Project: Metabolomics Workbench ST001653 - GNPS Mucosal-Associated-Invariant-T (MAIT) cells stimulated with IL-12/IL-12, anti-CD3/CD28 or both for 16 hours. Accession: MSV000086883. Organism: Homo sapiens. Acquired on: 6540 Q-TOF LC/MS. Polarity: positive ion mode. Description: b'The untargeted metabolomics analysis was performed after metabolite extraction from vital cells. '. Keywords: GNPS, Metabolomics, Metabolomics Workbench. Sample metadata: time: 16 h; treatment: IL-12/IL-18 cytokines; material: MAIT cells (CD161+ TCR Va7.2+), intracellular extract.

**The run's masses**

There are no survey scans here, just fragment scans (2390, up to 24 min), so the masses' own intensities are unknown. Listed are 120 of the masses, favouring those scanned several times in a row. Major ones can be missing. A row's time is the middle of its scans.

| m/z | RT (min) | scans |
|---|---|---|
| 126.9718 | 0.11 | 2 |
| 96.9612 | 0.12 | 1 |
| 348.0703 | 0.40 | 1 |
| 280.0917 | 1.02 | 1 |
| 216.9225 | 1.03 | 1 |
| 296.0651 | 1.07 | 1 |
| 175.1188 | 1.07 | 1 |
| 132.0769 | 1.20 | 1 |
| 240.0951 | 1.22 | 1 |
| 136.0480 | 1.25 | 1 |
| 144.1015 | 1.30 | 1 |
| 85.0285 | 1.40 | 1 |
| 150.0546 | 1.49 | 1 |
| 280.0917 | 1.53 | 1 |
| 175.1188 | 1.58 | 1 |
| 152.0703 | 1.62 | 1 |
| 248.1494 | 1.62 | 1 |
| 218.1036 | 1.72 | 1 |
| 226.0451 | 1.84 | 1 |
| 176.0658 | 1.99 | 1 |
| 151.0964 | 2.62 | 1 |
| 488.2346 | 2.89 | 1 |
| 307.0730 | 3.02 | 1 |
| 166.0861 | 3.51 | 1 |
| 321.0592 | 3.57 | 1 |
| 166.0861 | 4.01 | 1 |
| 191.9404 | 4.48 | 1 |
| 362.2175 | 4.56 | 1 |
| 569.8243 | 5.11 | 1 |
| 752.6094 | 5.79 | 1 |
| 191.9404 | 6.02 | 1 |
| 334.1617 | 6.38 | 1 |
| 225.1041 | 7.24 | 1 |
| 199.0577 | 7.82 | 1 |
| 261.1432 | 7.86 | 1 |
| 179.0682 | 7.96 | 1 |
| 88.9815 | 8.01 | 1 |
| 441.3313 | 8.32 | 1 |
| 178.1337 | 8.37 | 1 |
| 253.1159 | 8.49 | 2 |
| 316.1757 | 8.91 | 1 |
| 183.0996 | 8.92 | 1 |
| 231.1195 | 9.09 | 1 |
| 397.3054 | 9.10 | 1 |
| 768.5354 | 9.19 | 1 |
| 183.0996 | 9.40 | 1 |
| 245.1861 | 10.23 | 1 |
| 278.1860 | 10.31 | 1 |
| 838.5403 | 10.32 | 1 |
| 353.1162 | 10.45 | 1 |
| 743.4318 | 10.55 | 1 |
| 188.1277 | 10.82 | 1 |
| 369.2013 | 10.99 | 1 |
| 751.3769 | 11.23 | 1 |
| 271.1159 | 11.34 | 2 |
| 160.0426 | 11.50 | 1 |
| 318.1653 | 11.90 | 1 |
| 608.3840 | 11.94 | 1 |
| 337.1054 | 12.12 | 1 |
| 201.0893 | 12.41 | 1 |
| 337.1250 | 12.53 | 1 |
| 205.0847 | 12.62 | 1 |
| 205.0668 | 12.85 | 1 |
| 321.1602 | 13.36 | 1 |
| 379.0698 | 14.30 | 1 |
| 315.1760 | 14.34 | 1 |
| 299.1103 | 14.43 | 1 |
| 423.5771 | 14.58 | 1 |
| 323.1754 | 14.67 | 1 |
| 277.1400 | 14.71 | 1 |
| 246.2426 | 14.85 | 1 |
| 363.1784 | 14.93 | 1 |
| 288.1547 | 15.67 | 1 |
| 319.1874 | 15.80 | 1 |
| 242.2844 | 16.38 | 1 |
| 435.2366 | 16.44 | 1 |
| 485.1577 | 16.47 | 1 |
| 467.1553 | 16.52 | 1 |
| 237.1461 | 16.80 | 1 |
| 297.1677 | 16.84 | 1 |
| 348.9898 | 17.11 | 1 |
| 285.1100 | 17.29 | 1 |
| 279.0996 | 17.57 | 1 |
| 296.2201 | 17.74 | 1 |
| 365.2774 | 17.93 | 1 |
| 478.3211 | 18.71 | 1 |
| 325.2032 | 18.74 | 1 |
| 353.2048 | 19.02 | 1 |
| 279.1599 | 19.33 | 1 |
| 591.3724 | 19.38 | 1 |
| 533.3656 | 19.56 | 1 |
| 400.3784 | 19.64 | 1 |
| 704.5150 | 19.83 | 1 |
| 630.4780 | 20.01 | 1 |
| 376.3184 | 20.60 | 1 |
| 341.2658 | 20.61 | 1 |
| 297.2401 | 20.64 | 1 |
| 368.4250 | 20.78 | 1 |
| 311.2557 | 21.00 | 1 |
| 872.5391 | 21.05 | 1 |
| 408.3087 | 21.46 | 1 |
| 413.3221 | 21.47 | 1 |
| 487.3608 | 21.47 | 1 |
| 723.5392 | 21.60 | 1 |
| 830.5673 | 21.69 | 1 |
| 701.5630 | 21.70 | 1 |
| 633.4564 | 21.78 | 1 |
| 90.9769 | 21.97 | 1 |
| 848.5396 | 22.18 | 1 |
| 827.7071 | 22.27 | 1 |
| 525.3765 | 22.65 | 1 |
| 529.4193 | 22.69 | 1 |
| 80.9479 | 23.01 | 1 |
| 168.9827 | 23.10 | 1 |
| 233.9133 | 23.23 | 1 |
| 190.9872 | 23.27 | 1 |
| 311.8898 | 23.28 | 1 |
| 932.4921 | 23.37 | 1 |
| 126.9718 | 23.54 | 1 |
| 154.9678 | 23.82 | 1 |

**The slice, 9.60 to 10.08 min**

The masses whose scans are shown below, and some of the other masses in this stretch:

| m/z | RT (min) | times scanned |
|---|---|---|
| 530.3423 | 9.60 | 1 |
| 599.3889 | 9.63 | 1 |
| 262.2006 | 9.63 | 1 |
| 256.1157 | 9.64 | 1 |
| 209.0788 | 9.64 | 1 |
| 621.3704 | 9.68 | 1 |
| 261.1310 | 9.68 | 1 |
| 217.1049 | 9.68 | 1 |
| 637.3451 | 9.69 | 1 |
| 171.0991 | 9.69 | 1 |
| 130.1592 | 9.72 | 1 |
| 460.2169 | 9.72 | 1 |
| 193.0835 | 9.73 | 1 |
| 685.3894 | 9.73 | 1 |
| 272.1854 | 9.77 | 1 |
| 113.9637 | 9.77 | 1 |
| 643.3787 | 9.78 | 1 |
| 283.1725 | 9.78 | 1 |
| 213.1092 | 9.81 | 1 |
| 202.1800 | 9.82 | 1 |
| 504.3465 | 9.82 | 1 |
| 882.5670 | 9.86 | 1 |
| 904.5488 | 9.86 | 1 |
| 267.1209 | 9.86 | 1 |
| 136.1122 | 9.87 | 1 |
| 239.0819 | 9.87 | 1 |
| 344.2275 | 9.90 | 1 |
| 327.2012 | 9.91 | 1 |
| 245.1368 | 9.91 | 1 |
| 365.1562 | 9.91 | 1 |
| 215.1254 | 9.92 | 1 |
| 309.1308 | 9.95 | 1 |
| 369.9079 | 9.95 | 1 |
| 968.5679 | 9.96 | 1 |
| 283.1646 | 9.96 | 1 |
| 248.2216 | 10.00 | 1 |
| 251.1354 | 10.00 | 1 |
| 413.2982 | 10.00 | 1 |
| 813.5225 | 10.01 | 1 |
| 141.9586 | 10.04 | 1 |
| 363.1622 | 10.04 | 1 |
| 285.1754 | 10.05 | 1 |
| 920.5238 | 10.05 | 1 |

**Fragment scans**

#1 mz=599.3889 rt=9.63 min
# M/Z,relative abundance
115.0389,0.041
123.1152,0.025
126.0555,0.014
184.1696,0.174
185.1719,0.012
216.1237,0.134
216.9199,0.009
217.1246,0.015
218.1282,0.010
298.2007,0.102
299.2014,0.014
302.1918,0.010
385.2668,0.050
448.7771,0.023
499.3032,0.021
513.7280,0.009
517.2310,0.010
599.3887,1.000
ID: By mass alone: 126.0555 C6H8NO2+, 115.0389 C5H7O3+. No confident formula. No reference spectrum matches.

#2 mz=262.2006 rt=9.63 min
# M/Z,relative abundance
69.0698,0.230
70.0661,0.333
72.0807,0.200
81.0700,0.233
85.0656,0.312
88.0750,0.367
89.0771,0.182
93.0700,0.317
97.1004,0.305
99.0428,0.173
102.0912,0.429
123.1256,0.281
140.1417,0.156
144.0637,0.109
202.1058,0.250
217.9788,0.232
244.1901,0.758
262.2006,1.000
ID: Ion C13H28NO4+, likely [M+H]+ of C13H27NO4; structure open.
Peaks: m/z 69.0698 C5H9+ | m/z 72.0807 C4H10N+ | m/z 81.0700 C6H9+ | m/z 85.0656 C5H9O+ | m/z 88.0750 C4H10NO+ | m/z 93.0700 C7H9+ | m/z 97.1004 C7H13+ | m/z 102.0912 C5H12NO+ | m/z 244.1901 C13H26NO3+ | m/z 262.2006 precursor
Ranked candidates: 19% Brassylic acid, O=C(O)CCCCCCCCCCCC(=O)O as [M+NH4]+ | 4% 2-heptyl-2-(hydroxymethyl)piperidine-3,4,5-triol, CCCCCCCC1(CO)NCC(O)C(O)C1O as [M+H]+ | 77% not listed

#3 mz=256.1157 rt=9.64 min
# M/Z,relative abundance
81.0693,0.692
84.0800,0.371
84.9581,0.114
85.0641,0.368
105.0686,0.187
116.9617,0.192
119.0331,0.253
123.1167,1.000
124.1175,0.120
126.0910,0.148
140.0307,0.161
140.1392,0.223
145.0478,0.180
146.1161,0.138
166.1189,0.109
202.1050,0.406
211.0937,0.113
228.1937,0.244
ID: Precursor loses CH3NO to 211.0937. By mass alone: 84.0800 C5H10N+, 81.0693 C6H9+. Commonly read as 84.0800 (lysine or pipecolate immonium), though other structures fit. No confident formula. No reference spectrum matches.

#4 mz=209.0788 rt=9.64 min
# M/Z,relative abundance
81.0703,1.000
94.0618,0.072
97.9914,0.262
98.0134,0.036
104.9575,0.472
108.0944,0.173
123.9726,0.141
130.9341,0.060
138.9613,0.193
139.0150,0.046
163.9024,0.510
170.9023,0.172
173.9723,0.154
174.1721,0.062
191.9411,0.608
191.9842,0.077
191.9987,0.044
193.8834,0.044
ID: By mass alone: 81.0703 C6H9+. No confident formula. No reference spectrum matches.

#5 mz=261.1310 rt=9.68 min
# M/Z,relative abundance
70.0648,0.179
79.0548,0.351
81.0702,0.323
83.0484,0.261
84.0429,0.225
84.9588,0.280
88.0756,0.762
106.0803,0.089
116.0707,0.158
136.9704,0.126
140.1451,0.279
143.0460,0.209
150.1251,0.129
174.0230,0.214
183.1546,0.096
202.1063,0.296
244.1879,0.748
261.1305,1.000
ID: By mass alone: 116.0707 C5H10NO2+, 88.0756 C4H10NO+, 81.0702 C6H9+, 79.0548 C6H7+, 70.0648 C4H8N+. Commonly read as 70.0648 (proline immonium), though other structures fit. No confident formula. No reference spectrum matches.

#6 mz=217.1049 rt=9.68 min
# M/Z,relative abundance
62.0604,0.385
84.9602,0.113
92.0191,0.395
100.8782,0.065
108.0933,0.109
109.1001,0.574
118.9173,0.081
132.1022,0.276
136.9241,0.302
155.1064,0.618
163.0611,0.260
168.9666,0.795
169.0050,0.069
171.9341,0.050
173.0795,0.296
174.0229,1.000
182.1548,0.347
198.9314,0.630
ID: By mass alone: 62.0604 C2H8NO+. No confident formula. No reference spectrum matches.

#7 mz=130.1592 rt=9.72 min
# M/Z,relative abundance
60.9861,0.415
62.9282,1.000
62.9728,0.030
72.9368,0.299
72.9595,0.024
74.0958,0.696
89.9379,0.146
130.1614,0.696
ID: Precursor loses C4H8 to 74.0958. By mass alone: 74.0958 C4H12N+. No confident formula. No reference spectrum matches.

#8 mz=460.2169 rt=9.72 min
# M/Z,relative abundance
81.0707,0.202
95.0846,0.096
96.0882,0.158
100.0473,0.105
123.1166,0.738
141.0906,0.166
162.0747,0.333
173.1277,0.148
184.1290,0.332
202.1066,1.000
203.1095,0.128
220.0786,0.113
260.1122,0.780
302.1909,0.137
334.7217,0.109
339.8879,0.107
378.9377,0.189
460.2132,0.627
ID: By mass alone: 123.1166 C9H15+, 95.0846 C7H11+, 81.0707 C6H9+. No confident formula. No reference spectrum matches.

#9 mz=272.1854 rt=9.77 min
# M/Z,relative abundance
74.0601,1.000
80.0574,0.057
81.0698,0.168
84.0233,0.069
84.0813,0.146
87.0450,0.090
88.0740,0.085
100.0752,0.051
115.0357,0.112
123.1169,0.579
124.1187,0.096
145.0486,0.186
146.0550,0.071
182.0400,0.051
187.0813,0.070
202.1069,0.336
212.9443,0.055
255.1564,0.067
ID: Ion C14H26NO4+, likely [M+H]+ of C14H25NO4; structure open.
Peaks: m/z 74.0601 C3H8NO+ | m/z 81.0698 C6H9+ | m/z 84.0813 C5H10N+ | m/z 100.0752 C5H10NO+ | m/z 123.1169 C9H15+ | m/z 145.0486 C6H9O4+ | m/z 202.1069 C9H16NO4+

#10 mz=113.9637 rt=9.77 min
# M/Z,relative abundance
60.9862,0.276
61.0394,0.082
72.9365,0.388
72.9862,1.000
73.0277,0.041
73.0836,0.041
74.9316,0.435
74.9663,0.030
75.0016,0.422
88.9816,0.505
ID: Likely inorganic or metal-containing ion. This scan alone may not settle the call.

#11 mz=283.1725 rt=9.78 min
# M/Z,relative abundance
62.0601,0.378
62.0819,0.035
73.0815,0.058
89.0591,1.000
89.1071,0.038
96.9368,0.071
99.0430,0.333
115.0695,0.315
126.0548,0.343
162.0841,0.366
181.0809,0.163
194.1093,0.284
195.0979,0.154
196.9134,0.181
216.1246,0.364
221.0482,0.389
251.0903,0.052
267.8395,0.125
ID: By mass alone: 89.0591 C4H9O2+, 62.0601 C2H8NO+. Commonly read as 89.0591 (polyethylene glycol unit), though other structures fit. No confident formula. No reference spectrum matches.

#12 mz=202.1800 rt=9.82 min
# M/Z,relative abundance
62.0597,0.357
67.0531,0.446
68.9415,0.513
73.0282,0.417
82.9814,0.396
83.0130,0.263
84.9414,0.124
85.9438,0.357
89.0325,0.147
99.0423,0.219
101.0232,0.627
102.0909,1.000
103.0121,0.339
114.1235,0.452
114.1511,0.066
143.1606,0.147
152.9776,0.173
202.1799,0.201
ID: Ion C11H24NO2+, likely [M+H]+ of C11H23NO2; structure open. Much of the strong signal is not assigned to this ion.

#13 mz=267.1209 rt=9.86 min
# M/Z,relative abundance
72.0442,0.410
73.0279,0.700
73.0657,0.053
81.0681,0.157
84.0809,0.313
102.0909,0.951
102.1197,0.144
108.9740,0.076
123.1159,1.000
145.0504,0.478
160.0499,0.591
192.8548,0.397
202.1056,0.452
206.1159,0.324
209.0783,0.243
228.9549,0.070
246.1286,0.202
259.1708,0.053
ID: By mass alone: 123.1159 C9H15+, 84.0809 C5H10N+, 73.0279 C3H5O2+, 72.0442 C3H6NO+. Commonly read as 84.0809 (lysine or pipecolate immonium), though other structures fit. No confident formula. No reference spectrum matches.

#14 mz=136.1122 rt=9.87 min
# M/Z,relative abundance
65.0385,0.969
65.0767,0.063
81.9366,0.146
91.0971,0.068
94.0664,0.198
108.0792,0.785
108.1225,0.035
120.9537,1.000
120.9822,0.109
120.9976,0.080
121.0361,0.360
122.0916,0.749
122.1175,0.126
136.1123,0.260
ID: Tentative composition C9H14N+. Much of the strong signal is not assigned to this ion.

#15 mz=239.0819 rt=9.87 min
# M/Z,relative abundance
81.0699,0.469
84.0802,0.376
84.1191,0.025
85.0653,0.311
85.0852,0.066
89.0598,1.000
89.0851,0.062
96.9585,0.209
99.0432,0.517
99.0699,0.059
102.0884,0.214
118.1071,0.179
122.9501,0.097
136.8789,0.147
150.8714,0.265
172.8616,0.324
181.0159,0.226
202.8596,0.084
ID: By mass alone: 85.0653 C5H9O+, 84.0802 C5H10N+, 81.0699 C6H9+. Commonly read as 84.0802 (lysine or pipecolate immonium), though other structures fit. Candidate ion formulas, none certain: C14H11N2O2+ 0.69. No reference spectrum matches.

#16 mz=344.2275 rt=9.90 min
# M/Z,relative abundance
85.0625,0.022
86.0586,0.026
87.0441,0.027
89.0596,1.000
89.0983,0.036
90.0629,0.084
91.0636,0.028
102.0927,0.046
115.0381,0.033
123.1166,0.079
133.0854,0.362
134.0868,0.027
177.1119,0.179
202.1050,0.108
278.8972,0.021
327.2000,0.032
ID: Best structure, with high confidence: heptaethylene glycol, OCCOCCOCCOCCOCCOCCOCCO (C14H30O8, [M+NH4]+). Class: Organooxygen compounds.
Peaks: m/z 89.0596 C4H9O2+ from *CCOCCO | m/z 123.1166 C9H15+ | m/z 133.0854 C6H13O3+ from *CCOCCOCCO | m/z 177.1119 C8H17O4+ from *CCOCCOCCOCCO
Ranked candidates for C14H30O8 [M+NH4]+: 92% heptaethylene glycol, OCCOCCOCCOCCOCCOCCOCCO | 8% not listed

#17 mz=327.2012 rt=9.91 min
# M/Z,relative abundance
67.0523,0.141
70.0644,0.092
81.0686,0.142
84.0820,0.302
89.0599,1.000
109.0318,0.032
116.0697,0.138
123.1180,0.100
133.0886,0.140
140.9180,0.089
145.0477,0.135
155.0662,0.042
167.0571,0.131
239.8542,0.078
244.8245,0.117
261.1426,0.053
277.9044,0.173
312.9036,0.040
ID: Elutes with scan 16, and together they fit one molecule, C14H30O8, as [M+NH4]+ there and [M+H]+ here. Going by this scan only: By mass alone: 116.0697 C5H10NO2+, 89.0599 C4H9O2+, 70.0644 C4H8N+. Commonly read as 89.0599 (polyethylene glycol unit), though other structures fit. No confident formula. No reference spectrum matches.

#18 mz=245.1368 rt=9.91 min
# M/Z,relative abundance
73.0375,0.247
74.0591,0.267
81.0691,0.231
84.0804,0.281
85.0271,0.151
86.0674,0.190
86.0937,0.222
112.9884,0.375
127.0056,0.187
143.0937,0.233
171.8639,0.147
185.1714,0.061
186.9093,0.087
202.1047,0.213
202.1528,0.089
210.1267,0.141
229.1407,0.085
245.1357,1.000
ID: By mass alone: 84.0804 C5H10N+, 81.0691 C6H9+, 74.0591 C3H8NO+. Commonly read as 84.0804 (lysine or pipecolate immonium), though other structures fit. No confident formula. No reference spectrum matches.

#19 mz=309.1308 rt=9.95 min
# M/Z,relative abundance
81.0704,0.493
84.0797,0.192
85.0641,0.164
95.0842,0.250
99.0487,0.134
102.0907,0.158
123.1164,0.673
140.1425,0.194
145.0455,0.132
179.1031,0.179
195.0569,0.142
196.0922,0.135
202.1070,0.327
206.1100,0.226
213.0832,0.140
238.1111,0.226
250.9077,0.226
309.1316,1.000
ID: By mass alone: 123.1164 C9H15+, 81.0704 C6H9+. No confident formula. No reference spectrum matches.

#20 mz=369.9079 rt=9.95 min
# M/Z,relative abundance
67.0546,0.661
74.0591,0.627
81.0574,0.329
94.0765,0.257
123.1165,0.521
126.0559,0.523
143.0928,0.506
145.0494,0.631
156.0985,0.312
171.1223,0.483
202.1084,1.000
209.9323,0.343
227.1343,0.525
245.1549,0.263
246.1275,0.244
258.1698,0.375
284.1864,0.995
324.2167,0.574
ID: By mass alone: 123.1165 C9H15+, 74.0591 C3H8NO+, 67.0546 C5H7+. No confident formula. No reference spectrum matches.

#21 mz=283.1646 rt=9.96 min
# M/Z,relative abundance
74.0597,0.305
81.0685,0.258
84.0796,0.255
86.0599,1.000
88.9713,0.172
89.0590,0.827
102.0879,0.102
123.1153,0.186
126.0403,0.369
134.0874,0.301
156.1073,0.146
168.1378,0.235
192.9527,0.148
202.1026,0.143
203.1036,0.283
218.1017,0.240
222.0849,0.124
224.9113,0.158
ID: Tentative composition C14H23N2O4+.
Peaks: m/z 74.0597 C3H8NO+ | m/z 86.0599 C4H8NO+ | m/z 168.1378 C10H18NO+ | m/z 203.1036 C8H15N2O4+

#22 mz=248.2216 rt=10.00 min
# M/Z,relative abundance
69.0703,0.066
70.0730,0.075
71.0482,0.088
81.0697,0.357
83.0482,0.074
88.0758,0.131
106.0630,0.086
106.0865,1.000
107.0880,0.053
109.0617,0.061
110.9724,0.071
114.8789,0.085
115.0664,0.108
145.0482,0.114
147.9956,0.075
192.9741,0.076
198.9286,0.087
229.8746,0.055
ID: Tentative composition C13H30NO3+.
Peaks: m/z 69.0703 C5H9+ | m/z 71.0482 C4H7O+ | m/z 81.0697 C6H9+ | m/z 83.0482 C5H7O+ | m/z 88.0758 C4H10NO+ | m/z 106.0865 C4H12NO2+

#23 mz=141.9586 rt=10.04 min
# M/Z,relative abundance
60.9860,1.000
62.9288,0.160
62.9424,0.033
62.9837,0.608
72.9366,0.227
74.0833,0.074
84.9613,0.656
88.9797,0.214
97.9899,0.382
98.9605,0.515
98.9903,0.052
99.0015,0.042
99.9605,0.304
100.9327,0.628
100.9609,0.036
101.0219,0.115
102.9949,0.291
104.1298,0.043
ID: Likely inorganic or metal-containing ion.

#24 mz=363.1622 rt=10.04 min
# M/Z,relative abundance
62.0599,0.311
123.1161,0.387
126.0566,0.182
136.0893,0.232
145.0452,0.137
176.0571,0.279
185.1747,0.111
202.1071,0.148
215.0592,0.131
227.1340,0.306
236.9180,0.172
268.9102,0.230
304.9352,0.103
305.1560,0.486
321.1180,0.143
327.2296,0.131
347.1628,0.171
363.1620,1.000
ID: By mass alone: 123.1161 C9H15+, 62.0599 C2H8NO+. No confident formula. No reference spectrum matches.

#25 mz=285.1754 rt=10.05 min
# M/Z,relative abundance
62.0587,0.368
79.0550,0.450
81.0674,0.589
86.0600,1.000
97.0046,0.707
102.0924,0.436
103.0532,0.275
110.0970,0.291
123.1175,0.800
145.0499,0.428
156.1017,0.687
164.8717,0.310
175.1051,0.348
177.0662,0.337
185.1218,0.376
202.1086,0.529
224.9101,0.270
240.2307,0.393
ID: By mass alone: 123.1175 C9H15+, 110.0970 C7H12N+, 86.0600 C4H8NO+, 79.0550 C6H7+. No confident formula. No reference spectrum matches.

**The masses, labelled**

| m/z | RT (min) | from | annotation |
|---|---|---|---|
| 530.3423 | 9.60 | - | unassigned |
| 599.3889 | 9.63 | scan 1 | unassigned |
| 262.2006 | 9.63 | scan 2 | probably C13H27NO4 [M+H]+ |
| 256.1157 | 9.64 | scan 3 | unassigned |
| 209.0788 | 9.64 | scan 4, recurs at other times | unassigned (perhaps background, or a peak's tail) |
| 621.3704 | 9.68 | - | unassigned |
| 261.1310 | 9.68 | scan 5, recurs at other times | unassigned (perhaps background, or a peak's tail) |
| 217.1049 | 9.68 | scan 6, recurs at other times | unassigned (perhaps background, or a peak's tail) |
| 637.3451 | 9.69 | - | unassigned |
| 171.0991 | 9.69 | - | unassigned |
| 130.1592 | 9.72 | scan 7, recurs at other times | unassigned (perhaps background, or a peak's tail) |
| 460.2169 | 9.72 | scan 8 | unassigned |
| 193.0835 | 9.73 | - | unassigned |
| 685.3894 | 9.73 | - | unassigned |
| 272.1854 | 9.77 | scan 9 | probably C14H25NO4 [M+H]+ |
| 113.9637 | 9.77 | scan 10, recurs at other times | probably an inorganic or metal-containing ion (perhaps background, or a peak's tail) |
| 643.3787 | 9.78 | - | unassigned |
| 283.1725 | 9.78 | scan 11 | unassigned |
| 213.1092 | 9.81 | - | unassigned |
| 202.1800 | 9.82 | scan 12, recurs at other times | probably C11H23NO2 [M+H]+ (the spectrum may be mixed) (perhaps background, or a peak's tail) |
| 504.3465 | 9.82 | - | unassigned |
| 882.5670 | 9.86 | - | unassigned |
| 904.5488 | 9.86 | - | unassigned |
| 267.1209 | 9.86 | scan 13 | unassigned |
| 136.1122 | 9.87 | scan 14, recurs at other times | tentatively C9H14N+ (the spectrum may be mixed) (perhaps background, or a peak's tail) |
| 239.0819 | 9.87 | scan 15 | unassigned |
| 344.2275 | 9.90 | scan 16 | heptaethylene glycol, C14H30O8 [M+NH4]+, usually a lab contaminant |
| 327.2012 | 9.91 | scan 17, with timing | probably [M+H]+ of the molecule that gives 344.2275 (heptaethylene glycol), usually a lab contaminant |
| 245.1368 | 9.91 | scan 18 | unassigned |
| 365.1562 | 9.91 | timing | probably [M+K]+ of the molecule that gives 344.2275 (heptaethylene glycol), usually a lab contaminant |
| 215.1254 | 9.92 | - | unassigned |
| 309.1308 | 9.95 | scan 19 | unassigned |
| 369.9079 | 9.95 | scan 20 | unassigned |
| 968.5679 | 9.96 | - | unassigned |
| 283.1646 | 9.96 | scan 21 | tentatively C14H23N2O4+ |
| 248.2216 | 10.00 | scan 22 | tentatively C13H30NO3+ |
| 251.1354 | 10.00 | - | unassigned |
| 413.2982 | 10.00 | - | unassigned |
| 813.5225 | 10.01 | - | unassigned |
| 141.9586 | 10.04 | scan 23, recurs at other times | probably an inorganic or metal-containing ion (perhaps background, or a peak's tail) |
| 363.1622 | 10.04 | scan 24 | unassigned |
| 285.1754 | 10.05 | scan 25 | unassigned |
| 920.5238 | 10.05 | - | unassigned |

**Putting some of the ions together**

- At 9.90 min, 3 masses probably come from one molecule, heptaethylene glycol (C14H30O8), usually a lab contaminant: 344.2275 [M+NH4]+, 327.2012 [M+H]+ and 365.1562 [M+K]+.